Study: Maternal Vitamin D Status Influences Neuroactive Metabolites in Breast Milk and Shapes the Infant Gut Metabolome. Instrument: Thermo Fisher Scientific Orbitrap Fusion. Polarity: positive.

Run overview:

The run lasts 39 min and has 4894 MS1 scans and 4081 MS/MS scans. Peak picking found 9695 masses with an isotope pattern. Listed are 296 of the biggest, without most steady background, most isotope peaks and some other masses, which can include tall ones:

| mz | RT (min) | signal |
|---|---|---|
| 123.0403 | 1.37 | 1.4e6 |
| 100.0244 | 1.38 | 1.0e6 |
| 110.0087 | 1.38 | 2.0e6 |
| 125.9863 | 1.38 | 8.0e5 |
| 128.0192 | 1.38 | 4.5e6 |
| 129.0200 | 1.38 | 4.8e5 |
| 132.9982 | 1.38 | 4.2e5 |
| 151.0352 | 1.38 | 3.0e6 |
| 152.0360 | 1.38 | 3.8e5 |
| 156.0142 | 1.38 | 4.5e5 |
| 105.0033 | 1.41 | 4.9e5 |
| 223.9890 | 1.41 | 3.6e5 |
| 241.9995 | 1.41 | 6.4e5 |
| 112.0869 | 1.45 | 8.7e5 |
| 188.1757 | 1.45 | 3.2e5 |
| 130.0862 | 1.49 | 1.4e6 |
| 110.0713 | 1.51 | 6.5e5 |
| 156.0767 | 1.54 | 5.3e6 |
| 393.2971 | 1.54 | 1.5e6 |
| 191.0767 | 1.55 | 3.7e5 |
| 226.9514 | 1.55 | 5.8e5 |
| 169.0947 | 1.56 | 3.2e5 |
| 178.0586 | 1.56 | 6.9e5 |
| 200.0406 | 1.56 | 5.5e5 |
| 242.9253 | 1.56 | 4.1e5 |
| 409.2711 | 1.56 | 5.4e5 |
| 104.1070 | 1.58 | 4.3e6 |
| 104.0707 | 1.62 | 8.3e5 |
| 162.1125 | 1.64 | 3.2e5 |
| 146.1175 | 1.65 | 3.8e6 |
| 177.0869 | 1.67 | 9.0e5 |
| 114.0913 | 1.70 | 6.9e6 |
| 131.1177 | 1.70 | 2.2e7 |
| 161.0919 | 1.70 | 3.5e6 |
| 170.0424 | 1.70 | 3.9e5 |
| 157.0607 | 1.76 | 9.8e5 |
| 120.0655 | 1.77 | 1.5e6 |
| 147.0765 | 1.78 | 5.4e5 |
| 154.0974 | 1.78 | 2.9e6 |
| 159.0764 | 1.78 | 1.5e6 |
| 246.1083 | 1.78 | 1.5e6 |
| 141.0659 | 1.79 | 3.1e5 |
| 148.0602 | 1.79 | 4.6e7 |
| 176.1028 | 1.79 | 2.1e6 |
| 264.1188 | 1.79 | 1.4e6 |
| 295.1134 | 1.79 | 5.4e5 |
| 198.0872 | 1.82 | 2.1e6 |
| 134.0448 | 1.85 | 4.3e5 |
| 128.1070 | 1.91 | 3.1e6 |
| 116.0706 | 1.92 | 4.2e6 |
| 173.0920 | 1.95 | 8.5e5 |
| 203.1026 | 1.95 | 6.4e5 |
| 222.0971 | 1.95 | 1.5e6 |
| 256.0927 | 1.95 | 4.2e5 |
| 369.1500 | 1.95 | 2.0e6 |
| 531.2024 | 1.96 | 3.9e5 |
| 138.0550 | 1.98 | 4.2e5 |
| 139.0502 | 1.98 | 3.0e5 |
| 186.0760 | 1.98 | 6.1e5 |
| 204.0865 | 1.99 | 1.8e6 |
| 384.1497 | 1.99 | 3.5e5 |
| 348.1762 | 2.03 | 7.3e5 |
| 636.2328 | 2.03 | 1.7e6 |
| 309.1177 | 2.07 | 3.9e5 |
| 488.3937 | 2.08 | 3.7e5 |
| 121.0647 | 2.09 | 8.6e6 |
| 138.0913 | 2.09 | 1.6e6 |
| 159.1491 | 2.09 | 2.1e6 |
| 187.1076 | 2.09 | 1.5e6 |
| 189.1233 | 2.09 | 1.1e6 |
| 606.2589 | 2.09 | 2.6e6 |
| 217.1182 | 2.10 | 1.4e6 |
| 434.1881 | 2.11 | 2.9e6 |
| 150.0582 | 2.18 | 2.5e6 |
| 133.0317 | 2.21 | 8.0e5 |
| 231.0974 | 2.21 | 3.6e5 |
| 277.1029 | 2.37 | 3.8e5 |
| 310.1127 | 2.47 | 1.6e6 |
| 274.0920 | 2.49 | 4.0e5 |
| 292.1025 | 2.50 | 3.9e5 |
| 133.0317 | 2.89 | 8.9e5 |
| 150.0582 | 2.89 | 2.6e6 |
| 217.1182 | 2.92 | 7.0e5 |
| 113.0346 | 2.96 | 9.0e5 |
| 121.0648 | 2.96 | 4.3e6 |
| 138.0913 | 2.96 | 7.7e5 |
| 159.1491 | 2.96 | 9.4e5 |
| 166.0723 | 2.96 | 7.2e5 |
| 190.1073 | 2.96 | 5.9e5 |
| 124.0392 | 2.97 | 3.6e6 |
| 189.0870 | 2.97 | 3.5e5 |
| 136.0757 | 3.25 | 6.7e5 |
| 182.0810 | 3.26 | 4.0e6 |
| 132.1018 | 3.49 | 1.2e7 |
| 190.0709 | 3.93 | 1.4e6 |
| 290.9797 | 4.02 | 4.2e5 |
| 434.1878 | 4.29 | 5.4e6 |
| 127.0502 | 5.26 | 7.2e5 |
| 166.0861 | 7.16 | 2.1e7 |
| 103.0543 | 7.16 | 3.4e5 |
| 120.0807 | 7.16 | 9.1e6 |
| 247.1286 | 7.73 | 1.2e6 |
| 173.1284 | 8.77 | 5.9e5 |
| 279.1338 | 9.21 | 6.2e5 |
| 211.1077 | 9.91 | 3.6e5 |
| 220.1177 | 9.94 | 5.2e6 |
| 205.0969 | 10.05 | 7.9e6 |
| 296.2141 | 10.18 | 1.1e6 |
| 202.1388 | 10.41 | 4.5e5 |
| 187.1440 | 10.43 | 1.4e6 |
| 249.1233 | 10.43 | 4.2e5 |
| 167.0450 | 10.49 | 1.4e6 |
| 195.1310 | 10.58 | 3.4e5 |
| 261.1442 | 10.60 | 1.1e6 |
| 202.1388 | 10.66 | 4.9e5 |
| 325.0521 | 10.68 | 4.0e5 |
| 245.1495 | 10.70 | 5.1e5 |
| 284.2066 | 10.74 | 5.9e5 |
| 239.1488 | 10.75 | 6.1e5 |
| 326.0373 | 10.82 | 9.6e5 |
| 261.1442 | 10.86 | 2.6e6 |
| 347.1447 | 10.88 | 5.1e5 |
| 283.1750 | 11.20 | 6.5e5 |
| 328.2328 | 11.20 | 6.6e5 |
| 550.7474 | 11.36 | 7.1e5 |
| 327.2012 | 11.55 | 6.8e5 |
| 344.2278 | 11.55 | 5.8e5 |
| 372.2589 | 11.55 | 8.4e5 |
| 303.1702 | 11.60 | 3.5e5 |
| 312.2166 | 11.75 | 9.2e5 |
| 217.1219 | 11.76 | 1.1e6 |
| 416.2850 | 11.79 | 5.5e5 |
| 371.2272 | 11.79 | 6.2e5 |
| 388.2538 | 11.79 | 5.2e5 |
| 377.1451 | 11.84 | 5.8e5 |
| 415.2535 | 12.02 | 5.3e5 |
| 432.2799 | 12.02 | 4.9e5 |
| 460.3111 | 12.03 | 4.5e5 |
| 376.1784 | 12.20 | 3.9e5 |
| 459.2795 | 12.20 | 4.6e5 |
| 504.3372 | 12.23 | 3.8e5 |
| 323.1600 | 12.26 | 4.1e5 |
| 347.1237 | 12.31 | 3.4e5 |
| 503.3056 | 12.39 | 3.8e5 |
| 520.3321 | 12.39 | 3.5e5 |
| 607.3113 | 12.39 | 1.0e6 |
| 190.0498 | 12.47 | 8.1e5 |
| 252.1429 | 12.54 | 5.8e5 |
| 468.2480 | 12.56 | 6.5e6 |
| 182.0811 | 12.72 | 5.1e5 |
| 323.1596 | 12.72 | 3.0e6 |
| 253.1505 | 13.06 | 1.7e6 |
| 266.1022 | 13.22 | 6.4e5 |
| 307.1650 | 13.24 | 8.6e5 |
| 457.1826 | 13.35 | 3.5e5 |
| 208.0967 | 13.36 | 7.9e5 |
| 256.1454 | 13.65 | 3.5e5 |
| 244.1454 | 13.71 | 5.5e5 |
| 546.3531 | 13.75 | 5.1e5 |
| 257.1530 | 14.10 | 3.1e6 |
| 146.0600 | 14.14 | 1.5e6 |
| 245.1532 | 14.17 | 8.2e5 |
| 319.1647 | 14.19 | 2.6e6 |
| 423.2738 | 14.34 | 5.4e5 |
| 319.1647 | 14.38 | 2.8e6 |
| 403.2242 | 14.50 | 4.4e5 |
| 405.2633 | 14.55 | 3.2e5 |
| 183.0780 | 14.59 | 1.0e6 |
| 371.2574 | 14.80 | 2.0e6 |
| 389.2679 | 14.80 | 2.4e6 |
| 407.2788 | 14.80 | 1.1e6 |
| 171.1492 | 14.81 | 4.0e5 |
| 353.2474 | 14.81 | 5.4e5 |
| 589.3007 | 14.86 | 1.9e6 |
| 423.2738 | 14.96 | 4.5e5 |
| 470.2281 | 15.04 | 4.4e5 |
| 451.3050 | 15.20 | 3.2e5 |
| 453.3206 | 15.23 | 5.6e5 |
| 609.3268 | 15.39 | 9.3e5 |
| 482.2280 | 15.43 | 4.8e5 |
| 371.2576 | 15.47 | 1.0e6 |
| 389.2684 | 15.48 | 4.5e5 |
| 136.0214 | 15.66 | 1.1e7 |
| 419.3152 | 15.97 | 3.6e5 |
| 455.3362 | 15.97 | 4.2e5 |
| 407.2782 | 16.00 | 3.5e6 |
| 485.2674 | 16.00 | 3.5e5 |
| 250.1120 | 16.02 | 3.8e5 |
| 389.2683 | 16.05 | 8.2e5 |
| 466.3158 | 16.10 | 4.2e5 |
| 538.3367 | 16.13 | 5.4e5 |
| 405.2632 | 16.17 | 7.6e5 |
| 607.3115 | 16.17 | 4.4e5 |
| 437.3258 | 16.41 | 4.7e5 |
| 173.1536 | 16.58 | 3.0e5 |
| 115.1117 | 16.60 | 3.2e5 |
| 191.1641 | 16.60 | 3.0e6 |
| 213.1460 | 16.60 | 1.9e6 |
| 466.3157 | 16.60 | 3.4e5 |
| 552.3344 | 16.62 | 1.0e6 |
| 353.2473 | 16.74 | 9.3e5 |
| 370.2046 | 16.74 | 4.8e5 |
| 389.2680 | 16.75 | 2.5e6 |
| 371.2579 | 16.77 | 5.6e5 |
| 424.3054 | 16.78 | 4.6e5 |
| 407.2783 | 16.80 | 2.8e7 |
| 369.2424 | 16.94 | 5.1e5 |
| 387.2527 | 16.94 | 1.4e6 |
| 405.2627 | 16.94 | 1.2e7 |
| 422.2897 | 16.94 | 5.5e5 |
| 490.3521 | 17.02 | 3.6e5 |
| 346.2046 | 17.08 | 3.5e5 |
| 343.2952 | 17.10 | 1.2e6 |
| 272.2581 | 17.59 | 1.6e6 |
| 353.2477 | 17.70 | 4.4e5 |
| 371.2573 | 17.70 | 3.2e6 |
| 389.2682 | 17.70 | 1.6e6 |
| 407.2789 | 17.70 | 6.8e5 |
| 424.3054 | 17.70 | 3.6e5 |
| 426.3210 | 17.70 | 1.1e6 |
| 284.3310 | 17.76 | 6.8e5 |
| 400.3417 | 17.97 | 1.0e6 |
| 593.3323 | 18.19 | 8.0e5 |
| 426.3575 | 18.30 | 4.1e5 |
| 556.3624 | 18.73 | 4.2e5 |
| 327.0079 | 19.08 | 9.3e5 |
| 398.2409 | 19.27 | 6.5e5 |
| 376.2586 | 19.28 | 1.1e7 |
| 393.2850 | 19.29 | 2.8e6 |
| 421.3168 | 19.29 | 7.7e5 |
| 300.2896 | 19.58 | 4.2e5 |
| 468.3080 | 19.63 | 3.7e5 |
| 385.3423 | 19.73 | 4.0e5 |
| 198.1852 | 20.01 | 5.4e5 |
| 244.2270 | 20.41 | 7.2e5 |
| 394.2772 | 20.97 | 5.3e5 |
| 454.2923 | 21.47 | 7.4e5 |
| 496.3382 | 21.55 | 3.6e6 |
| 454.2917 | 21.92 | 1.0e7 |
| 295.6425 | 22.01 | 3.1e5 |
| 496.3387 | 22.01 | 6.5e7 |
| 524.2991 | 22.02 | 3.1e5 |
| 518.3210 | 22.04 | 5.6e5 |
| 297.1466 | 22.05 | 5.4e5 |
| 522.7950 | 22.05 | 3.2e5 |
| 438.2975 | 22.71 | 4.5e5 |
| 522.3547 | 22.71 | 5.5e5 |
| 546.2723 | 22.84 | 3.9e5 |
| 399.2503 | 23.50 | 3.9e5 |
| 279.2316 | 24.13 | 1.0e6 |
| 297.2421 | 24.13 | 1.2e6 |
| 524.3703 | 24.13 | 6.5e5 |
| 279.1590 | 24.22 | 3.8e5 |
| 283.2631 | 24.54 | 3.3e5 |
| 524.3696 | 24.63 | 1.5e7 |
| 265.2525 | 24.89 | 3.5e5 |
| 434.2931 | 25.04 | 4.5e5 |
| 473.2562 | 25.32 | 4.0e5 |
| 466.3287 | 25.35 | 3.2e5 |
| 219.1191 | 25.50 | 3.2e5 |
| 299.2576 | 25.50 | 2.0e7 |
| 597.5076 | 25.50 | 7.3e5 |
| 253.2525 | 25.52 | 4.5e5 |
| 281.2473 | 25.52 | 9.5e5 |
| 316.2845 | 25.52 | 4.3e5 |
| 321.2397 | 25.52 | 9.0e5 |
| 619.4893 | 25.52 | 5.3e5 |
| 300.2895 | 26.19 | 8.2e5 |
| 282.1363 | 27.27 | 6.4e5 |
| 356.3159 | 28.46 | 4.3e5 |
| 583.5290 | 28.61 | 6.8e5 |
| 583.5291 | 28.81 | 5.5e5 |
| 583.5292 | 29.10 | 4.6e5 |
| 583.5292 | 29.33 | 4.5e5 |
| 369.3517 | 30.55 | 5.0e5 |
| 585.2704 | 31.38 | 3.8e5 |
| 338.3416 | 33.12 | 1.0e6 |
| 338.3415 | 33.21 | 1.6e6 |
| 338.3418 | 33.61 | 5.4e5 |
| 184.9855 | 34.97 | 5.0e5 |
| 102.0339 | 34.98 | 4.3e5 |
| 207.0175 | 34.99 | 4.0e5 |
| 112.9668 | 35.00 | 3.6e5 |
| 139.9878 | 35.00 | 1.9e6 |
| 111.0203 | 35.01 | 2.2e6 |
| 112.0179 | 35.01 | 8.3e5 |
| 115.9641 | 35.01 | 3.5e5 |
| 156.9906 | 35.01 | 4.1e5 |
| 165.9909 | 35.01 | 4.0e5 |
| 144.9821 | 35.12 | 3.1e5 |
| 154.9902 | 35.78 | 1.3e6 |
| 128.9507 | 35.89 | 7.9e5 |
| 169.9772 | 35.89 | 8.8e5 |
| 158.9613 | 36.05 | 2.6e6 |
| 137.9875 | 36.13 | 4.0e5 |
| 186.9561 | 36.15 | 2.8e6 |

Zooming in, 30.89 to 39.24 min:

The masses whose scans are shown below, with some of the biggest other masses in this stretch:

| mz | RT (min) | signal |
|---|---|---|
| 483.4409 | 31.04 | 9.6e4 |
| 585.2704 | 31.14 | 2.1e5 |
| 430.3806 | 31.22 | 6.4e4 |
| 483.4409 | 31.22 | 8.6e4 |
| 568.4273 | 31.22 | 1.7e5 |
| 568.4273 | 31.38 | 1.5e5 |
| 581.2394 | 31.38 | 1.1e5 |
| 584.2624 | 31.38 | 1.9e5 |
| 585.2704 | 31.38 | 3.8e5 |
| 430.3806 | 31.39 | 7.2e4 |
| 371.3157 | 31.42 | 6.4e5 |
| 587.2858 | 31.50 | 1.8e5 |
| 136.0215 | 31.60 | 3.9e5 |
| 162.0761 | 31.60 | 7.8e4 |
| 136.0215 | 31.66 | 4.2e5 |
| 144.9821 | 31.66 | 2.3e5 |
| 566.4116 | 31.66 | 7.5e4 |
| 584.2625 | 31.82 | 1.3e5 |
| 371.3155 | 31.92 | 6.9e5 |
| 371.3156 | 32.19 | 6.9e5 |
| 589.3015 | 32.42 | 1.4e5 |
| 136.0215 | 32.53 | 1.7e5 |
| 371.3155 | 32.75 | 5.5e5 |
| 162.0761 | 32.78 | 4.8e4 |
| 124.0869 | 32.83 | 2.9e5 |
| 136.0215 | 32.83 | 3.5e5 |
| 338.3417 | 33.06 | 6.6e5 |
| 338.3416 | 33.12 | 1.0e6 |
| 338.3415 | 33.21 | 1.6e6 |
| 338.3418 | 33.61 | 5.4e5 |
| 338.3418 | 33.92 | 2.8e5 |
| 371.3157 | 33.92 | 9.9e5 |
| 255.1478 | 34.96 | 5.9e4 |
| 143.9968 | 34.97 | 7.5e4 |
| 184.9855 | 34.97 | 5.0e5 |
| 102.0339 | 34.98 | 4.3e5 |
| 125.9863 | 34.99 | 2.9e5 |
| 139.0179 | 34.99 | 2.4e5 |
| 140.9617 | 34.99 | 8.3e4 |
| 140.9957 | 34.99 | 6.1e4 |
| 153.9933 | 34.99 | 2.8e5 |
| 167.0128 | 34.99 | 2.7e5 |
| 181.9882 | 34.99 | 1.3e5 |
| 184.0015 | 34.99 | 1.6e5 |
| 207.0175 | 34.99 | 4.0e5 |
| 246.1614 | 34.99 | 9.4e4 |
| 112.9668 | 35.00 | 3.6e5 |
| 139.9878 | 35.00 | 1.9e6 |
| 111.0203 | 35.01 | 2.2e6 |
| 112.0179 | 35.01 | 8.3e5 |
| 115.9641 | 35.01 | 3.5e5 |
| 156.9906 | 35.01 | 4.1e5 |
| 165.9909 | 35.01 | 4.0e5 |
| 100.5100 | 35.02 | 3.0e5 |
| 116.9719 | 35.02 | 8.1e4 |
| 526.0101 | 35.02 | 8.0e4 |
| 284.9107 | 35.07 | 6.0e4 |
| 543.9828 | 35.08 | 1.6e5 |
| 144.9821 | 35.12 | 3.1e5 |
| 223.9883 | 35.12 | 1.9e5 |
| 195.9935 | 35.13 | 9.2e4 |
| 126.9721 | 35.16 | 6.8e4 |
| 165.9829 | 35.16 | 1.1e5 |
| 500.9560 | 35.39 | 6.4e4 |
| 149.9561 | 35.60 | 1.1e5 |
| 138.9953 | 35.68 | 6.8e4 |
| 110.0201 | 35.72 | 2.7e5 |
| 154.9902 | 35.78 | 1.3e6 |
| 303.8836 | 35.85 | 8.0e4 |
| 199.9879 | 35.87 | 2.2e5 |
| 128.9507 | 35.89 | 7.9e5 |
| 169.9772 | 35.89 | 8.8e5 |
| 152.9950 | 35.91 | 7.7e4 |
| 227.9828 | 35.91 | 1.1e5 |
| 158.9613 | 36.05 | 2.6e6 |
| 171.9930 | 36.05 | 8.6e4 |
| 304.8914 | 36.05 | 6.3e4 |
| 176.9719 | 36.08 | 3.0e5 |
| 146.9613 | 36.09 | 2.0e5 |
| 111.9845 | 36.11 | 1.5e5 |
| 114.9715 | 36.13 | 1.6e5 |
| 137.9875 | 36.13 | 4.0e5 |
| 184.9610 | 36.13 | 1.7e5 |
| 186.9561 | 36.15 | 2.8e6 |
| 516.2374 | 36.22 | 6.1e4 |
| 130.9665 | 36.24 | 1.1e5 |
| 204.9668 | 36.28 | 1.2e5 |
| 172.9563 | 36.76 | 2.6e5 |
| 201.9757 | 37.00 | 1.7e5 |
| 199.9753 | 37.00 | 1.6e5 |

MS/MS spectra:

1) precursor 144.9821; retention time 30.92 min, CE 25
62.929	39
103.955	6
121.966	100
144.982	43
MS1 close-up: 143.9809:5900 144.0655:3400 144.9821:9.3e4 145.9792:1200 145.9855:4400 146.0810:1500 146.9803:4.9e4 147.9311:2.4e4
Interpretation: Reads as inorganic or metal-containing ion.

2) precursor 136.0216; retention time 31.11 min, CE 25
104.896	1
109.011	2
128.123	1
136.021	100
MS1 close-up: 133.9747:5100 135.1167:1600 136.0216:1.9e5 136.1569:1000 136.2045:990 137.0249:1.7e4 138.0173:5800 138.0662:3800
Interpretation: The ion is C7H6NS+.
Fragment ions: 109.011 C6H5S+ | 136.021 precursor

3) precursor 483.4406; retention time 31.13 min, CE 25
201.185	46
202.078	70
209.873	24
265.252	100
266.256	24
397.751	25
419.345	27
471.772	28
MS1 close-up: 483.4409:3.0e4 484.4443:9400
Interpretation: Tentative composition C30H59O4+.

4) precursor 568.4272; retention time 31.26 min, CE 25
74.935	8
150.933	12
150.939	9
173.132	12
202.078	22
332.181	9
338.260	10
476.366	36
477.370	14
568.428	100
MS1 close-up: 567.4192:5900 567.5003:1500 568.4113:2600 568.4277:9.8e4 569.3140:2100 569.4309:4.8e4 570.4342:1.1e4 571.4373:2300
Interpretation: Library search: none. Formula: undetermined. Small ions: 173.132 C13H17+.

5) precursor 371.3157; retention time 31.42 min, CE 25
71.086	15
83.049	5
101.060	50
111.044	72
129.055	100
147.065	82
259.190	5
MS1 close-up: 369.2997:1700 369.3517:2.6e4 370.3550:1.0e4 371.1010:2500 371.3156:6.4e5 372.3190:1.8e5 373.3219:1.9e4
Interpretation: [M+H]+, C22H42O4, CCCCC(CC)COC(=O)CCCCC(=O)OCC(CC)CCCC, Di(2-ethylhexyl) adipate [level 2].
Fragment ions: 71.086 C5H11+ | 83.049 C5H7O+ | 101.060 C5H9O2+ | 111.044 C6H7O2+ | 129.055 C6H9O3+ | 147.065 C6H11O4+ | 259.190 C14H27O4+

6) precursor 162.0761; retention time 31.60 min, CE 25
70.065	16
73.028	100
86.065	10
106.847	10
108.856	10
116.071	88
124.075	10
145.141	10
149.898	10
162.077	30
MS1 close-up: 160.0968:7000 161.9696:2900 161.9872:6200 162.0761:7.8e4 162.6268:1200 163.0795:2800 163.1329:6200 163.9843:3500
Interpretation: The ion is C6H12NO4+.
Fragment ions: 70.065 C4H8N+ | 73.028 C3H5O2+ | 116.071 C5H10NO2+ | 162.077 precursor

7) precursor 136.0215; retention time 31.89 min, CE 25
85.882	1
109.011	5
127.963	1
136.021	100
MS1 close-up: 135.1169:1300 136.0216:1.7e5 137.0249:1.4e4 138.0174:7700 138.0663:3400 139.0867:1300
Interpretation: The ion is C7H6NS+.
Fragment ions: 109.011 C6H5S+ | 136.021 precursor

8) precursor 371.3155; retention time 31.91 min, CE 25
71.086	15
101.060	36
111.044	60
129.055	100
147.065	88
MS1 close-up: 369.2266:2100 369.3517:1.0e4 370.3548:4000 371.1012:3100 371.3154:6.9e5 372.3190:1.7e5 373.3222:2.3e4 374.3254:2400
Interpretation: C22H42O4, seen as [M+H]+. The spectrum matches Di(2-ethylhexyl) adipate, CCCCC(CC)COC(=O)CCCCC(=O)OCC(CC)CCCC (MSI level 2).
Fragment ions: 71.086 C5H11+ | 101.060 C5H9O2+ | 111.044 C6H7O2+ | 129.055 C6H9O3+ | 147.065 C6H11O4+

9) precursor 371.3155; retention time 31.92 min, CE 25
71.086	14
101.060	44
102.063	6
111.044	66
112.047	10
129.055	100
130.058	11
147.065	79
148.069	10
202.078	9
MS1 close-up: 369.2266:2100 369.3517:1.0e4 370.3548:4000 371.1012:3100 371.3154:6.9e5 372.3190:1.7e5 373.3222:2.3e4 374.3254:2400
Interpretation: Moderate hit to Di(2-ethylhexyl) adipate, CCCCC(CC)COC(=O)CCCCC(=O)OCC(CC)CCCC; C22H42O4 as [M+H]+. The formula is firmer than the structure.
Fragment ions: 71.086 C5H11+ | 101.060 C5H9O2+ | 111.044 C6H7O2+ | 129.055 C6H9O3+ | 147.065 C6H11O4+

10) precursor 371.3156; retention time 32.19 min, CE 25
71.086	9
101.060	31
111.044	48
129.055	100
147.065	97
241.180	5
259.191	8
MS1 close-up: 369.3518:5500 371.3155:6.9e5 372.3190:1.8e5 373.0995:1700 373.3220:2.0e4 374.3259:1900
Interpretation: Level 2: Di(2-ethylhexyl) adipate | C22H42O4 | [M+H]+ | CCCCC(CC)COC(=O)CCCCC(=O)OCC(CC)CCCC.
Fragment ions: 71.086 C5H11+ | 101.060 C5H9O2+ | 111.044 C6H7O2+ | 129.055 C6H9O3+ | 147.065 C6H11O4+ | 241.180 C14H25O3+ | 259.191 C14H27O4+

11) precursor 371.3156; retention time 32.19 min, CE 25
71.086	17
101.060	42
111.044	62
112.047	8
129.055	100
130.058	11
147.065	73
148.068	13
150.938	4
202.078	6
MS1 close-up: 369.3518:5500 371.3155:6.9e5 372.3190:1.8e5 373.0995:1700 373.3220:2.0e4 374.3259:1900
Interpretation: [M+H]+ of C22H42O4. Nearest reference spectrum Di(2-ethylhexyl) adipate, CCCCC(CC)COC(=O)CCCCC(=O)OCC(CC)CCCC; the fit is partial, so an isomer is as likely.
Fragment ions: 71.086 C5H11+ | 101.060 C5H9O2+ | 111.044 C6H7O2+ | 129.055 C6H9O3+ | 147.065 C6H11O4+

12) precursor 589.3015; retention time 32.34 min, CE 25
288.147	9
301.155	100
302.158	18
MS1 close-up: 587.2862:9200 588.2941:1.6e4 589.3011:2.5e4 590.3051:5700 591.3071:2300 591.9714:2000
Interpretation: Ion C33H41N4O6+, likely [M+H]+ of C33H40N4O6; structure open. Likely class: Tetrapyrroles and derivatives.
Possible structures for C33H40N4O6 [M+H]+ (probability): 25% CCC1=C(C)C(=Cc2[nH]c(Cc3[nH]c(C=C4NC(=O)C(CC)=C4C)c(C)c3CCC(=O)O)c(CCC(=O)O)c2C)NC1=O | 20% CCC1=C(C)C(=Cc2[nH]c(Cc3[nH]c(C=C4NC(=O)C(C)=C4CC)c(C)c3CCC(=O)O)c(CCC(=O)O)c2C)NC1=O | 6% CCC1=C(C)C(=O)N=C1Cc1[nH]c(Cc2[nH]c(CC3=NC(=O)C(C)=C3CC)c(C)c2CCC(=O)O)c(CCC(=O)O)c1C | 4% CCC1=C(C)C(=O)NC1=Cc1[nH]c(Cc2[nH]c(CC3=NC(=O)C(C)=C3CC)c(CCC(=O)O)c2C)c(C)c1CCC(=O)O | 45% other
Fragment ions: 301.155 C17H21N2O3+

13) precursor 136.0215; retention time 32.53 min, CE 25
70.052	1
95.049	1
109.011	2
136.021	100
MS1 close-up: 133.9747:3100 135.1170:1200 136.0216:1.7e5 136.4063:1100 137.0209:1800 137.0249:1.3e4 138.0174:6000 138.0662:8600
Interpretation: The ion is C7H6NS+.
Fragment ions: 109.011 C6H5S+ | 136.021 precursor

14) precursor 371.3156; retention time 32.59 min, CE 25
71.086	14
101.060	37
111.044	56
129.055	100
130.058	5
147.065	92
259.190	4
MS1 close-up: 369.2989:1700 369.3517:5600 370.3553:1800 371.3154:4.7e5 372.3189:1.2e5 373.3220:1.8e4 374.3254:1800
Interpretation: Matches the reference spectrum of Di(2-ethylhexyl) adipate. Formula C22H42O4, ion [M+H]+, structure CCCCC(CC)COC(=O)CCCCC(=O)OCC(CC)CCCC.
Fragment ions: 71.086 C5H11+ | 101.060 C5H9O2+ | 111.044 C6H7O2+ | 129.055 C6H9O3+ | 147.065 C6H11O4+ | 259.190 C14H27O4+

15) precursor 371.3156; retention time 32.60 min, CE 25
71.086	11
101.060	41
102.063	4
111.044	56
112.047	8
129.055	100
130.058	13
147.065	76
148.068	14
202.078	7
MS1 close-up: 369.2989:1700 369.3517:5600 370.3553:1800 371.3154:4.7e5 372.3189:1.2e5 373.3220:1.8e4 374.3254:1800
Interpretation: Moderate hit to Di(2-ethylhexyl) adipate, CCCCC(CC)COC(=O)CCCCC(=O)OCC(CC)CCCC; C22H42O4 as [M+H]+. The formula is firmer than the structure.
Fragment ions: 71.086 C5H11+ | 101.060 C5H9O2+ | 111.044 C6H7O2+ | 129.055 C6H9O3+ | 147.065 C6H11O4+

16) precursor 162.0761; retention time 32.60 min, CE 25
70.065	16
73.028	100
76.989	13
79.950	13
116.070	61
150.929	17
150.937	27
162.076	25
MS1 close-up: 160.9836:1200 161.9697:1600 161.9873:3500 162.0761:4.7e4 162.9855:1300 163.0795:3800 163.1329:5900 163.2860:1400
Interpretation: The ion is C6H12NO4+.
Fragment ions: 70.065 C4H8N+ | 73.028 C3H5O2+ | 116.070 C5H10NO2+ | 162.076 precursor

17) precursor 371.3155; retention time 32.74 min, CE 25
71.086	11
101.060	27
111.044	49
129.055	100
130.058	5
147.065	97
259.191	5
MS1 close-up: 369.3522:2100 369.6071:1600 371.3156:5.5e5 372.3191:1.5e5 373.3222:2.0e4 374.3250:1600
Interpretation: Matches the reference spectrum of Di(2-ethylhexyl) adipate. Formula C22H42O4, ion [M+H]+, structure CCCCC(CC)COC(=O)CCCCC(=O)OCC(CC)CCCC.
Fragment ions: 71.086 C5H11+ | 101.060 C5H9O2+ | 111.044 C6H7O2+ | 129.055 C6H9O3+ | 147.065 C6H11O4+ | 259.191 C14H27O4+

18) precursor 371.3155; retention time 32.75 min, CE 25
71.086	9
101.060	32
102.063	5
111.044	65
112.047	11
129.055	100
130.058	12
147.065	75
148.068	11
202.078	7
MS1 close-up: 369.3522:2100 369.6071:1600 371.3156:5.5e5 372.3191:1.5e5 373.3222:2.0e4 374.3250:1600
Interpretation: C22H42O4, [M+H]+: Di(2-ethylhexyl) adipate or an isomer (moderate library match). CCCCC(CC)COC(=O)CCCCC(=O)OCC(CC)CCCC.
Fragment ions: 71.086 C5H11+ | 101.060 C5H9O2+ | 111.044 C6H7O2+ | 129.055 C6H9O3+ | 147.065 C6H11O4+

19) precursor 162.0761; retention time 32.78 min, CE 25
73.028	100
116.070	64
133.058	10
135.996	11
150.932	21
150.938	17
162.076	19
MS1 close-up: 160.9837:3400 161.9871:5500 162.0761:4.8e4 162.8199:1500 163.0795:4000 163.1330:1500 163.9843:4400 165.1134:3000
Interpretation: The ion is C6H12NO4+.
Fragment ions: 73.028 C3H5O2+ | 116.070 C5H10NO2+ | 162.076 precursor

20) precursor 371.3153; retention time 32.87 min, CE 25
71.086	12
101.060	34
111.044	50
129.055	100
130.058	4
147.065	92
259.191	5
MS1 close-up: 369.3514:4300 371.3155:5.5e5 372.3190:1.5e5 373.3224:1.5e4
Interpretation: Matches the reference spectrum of Di(2-ethylhexyl) adipate. Formula C22H42O4, ion [M+H]+, structure CCCCC(CC)COC(=O)CCCCC(=O)OCC(CC)CCCC.
Fragment ions: 71.086 C5H11+ | 101.060 C5H9O2+ | 111.044 C6H7O2+ | 129.055 C6H9O3+ | 147.065 C6H11O4+ | 259.191 C14H27O4+

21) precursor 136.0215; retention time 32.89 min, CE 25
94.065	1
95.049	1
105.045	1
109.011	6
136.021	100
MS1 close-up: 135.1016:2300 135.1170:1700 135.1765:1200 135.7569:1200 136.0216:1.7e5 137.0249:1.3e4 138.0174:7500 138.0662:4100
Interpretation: The ion is C7H6NS+.
Fragment ions: 109.011 C6H5S+ | 136.021 precursor

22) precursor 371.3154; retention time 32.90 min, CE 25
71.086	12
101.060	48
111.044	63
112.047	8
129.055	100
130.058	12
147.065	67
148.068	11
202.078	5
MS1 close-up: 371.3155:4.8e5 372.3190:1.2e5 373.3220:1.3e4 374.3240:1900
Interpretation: [M+H]+ of C22H42O4. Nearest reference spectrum Di(2-ethylhexyl) adipate, CCCCC(CC)COC(=O)CCCCC(=O)OCC(CC)CCCC; the fit is partial, so an isomer is as likely.
Fragment ions: 71.086 C5H11+ | 101.060 C5H9O2+ | 111.044 C6H7O2+ | 129.055 C6H9O3+ | 147.065 C6H11O4+

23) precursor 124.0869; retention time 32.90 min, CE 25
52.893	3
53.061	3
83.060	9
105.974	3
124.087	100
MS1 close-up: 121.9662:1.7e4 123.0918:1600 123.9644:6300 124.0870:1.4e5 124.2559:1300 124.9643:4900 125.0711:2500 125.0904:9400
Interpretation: The ion is C6H10N3+.
Fragment ions: 83.060 C4H7N2+ | 124.087 precursor

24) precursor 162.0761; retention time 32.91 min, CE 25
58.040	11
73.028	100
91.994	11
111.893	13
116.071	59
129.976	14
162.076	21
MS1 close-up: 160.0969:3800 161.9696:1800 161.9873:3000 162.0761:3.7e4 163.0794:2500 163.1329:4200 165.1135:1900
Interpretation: The ion is C6H12NO4+.
Fragment ions: 73.028 C3H5O2+ | 116.071 C5H10NO2+ | 162.076 precursor

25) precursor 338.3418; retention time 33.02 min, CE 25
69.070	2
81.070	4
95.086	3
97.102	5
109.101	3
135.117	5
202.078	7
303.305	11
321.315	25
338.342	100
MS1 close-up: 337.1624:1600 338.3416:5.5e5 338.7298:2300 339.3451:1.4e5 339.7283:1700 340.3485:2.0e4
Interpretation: The ion is C22H44NO+.
Fragment ions: 69.070 C5H9+ | 81.070 C6H9+ | 95.086 C7H11+ | 97.102 C7H13+ | 109.101 C8H13+ | 135.117 C10H15+ | 303.305 C22H39+ | 321.315 C22H41O+ | 338.342 precursor

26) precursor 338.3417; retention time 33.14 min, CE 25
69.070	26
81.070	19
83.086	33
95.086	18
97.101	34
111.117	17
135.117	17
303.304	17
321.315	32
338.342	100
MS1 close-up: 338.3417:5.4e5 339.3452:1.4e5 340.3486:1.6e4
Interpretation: C22H43NO, seen as [M+H]+: FA 22:1 amide.
Fragment ions: 69.070 C5H9+ | 81.070 C6H9+ | 83.086 C6H11+ | 95.086 C7H11+ | 97.101 C7H13+ | 111.117 C8H15+ | 135.117 C10H15+ | 303.304 C22H39+ | 321.315 C22H41O+ | 338.342 precursor

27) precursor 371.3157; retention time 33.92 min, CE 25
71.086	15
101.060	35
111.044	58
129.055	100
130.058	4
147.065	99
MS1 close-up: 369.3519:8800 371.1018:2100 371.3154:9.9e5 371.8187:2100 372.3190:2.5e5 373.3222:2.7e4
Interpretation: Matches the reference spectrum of Di(2-ethylhexyl) adipate. Formula C22H42O4, ion [M+H]+, structure CCCCC(CC)COC(=O)CCCCC(=O)OCC(CC)CCCC.
Fragment ions: 71.086 C5H11+ | 101.060 C5H9O2+ | 111.044 C6H7O2+ | 129.055 C6H9O3+ | 147.065 C6H11O4+

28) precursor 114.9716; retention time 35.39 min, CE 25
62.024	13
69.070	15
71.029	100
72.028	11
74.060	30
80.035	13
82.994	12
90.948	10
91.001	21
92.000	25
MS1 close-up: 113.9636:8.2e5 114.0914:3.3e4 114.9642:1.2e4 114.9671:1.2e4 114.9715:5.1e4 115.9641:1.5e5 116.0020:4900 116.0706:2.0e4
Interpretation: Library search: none. Formula: undetermined.

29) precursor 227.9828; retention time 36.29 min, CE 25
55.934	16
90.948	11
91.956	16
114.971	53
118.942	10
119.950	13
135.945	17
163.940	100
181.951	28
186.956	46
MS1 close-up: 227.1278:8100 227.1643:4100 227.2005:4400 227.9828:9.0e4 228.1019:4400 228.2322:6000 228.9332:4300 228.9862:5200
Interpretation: Reads as inorganic or metal-containing ion.

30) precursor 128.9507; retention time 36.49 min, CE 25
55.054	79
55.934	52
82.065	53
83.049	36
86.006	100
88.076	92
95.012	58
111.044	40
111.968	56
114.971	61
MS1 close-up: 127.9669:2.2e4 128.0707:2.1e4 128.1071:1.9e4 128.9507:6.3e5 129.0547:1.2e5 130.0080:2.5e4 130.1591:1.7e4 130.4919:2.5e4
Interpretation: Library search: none. Formula: undetermined.

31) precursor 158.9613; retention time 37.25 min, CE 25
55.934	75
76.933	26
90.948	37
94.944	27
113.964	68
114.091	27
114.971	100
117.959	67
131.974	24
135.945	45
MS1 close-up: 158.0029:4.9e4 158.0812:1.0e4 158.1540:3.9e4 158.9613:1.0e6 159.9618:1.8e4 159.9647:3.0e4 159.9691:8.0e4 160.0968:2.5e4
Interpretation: Reads as salt cluster ion.

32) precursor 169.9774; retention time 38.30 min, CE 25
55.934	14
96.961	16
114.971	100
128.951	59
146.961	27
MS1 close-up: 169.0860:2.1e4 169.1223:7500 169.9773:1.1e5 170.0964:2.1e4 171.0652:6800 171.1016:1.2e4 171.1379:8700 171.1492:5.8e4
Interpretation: Reads as inorganic or metal-containing ion.

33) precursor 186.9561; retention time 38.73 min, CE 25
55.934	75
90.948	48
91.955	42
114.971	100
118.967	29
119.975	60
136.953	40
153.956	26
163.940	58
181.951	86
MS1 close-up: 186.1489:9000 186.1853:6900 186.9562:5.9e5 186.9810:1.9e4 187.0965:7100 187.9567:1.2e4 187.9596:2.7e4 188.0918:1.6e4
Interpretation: Reads as inorganic or metal-containing ion.

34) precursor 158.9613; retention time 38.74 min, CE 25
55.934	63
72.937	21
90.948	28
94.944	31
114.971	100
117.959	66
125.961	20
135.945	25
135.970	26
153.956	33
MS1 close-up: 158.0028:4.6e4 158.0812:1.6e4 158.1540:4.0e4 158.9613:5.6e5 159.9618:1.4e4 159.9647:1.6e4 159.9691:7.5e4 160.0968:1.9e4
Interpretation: Reads as inorganic or metal-containing ion.

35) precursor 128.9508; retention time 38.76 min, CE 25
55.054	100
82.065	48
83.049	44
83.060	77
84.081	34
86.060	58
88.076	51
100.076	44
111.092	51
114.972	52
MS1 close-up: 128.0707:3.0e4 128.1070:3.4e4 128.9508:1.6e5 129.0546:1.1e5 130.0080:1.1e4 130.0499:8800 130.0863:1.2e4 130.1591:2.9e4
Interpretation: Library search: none. Formula: undetermined.

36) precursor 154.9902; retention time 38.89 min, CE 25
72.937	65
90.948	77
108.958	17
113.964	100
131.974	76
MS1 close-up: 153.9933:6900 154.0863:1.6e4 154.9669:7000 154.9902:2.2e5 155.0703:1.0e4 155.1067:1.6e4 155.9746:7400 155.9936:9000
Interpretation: Reads as inorganic or metal-containing ion.

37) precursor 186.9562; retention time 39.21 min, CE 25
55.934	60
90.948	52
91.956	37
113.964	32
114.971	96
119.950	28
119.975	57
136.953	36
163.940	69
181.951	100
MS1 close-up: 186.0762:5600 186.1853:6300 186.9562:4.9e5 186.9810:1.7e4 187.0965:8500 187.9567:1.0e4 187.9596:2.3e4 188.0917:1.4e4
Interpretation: Reads as inorganic or metal-containing ion.

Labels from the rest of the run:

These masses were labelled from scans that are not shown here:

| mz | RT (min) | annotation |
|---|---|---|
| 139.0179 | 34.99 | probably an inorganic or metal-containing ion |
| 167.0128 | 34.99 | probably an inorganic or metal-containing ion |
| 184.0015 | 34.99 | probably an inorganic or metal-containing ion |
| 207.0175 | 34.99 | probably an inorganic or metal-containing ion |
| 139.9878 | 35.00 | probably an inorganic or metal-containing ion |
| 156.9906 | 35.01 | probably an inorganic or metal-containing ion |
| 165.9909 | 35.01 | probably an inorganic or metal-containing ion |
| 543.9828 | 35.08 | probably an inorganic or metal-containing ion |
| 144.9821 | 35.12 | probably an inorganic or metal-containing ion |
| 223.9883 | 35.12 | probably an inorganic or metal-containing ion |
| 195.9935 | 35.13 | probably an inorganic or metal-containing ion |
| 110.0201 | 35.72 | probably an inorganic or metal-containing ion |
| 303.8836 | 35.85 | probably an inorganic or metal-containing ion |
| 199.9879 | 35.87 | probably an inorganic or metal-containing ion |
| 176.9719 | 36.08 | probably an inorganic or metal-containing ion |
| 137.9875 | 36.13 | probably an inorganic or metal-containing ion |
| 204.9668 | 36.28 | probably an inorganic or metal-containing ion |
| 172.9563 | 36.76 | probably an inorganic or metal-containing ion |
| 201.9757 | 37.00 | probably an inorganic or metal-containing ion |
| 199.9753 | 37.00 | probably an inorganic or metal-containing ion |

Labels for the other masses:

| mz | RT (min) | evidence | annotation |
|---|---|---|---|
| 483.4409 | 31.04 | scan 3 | tentatively C30H59O4+ |
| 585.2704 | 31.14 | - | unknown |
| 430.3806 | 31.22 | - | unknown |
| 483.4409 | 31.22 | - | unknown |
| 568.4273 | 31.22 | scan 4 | unknown |
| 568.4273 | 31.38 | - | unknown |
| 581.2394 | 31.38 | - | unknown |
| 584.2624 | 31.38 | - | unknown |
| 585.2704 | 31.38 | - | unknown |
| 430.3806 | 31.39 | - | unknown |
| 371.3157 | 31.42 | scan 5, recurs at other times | putatively Di(2-ethylhexyl) adipate, C22H42O4 [M+H]+, usually a lab contaminant (perhaps background, or a peak's tail) |
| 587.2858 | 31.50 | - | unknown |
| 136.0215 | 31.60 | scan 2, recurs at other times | C7H6NS+ (perhaps background, or a peak's tail) |
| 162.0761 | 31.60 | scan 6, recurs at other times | C6H12NO4+ (perhaps background, or a peak's tail) |
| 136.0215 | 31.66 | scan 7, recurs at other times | C7H6NS+ (perhaps background, or a peak's tail) |
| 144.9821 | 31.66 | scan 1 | probably an inorganic or metal-containing ion |
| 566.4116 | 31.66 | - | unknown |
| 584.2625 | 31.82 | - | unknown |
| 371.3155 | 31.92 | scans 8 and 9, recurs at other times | putatively Di(2-ethylhexyl) adipate, C22H42O4 [M+H]+, usually a lab contaminant (perhaps background, or a peak's tail) |
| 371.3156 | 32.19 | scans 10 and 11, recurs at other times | putatively Di(2-ethylhexyl) adipate, C22H42O4 [M+H]+, usually a lab contaminant (perhaps background, or a peak's tail) |
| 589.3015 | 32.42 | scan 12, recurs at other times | probably C33H40N4O6 [M+H]+ (perhaps background, or a peak's tail) |
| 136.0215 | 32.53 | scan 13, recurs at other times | C7H6NS+ (perhaps background, or a peak's tail) |
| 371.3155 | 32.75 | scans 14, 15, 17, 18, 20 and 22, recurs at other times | putatively Di(2-ethylhexyl) adipate, C22H42O4 [M+H]+, usually a lab contaminant (perhaps background, or a peak's tail) |
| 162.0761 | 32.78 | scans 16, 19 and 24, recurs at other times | C6H12NO4+ (perhaps background, or a peak's tail) |
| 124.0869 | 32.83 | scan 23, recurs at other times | C6H10N3+ (perhaps background, or a peak's tail) |
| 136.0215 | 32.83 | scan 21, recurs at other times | C7H6NS+ (perhaps background, or a peak's tail) |
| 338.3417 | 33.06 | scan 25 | C22H44NO+ |
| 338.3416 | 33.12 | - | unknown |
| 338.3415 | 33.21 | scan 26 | putatively FA 22:1 amide, C22H43NO [M+H]+, usually a lab contaminant |
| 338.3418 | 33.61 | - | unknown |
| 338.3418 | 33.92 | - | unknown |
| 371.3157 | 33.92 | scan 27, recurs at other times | putatively Di(2-ethylhexyl) adipate, C22H42O4 [M+H]+, usually a lab contaminant (perhaps background, or a peak's tail) |
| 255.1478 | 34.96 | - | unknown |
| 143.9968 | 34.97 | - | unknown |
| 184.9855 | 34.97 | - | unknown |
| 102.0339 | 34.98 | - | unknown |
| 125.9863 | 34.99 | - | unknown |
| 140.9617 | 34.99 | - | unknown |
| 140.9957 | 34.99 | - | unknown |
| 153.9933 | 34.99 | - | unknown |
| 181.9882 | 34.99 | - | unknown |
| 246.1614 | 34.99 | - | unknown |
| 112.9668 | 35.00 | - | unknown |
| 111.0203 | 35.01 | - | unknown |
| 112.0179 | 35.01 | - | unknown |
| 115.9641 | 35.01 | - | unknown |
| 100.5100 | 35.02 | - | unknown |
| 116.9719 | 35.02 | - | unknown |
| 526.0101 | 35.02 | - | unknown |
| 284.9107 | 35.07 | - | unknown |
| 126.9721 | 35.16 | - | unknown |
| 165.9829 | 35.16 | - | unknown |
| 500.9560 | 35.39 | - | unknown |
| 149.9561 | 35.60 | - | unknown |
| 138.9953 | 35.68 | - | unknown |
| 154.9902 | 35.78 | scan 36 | probably an inorganic or metal-containing ion |
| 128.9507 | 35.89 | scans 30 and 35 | unknown |
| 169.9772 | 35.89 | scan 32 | probably an inorganic or metal-containing ion |
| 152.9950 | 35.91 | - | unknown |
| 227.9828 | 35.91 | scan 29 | probably an inorganic or metal-containing ion |
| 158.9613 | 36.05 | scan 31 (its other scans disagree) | probably a salt cluster ion |
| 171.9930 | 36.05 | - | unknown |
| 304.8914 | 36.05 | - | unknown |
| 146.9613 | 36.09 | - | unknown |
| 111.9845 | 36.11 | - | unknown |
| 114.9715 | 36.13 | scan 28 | unknown |
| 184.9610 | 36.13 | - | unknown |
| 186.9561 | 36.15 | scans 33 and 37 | probably an inorganic or metal-containing ion |
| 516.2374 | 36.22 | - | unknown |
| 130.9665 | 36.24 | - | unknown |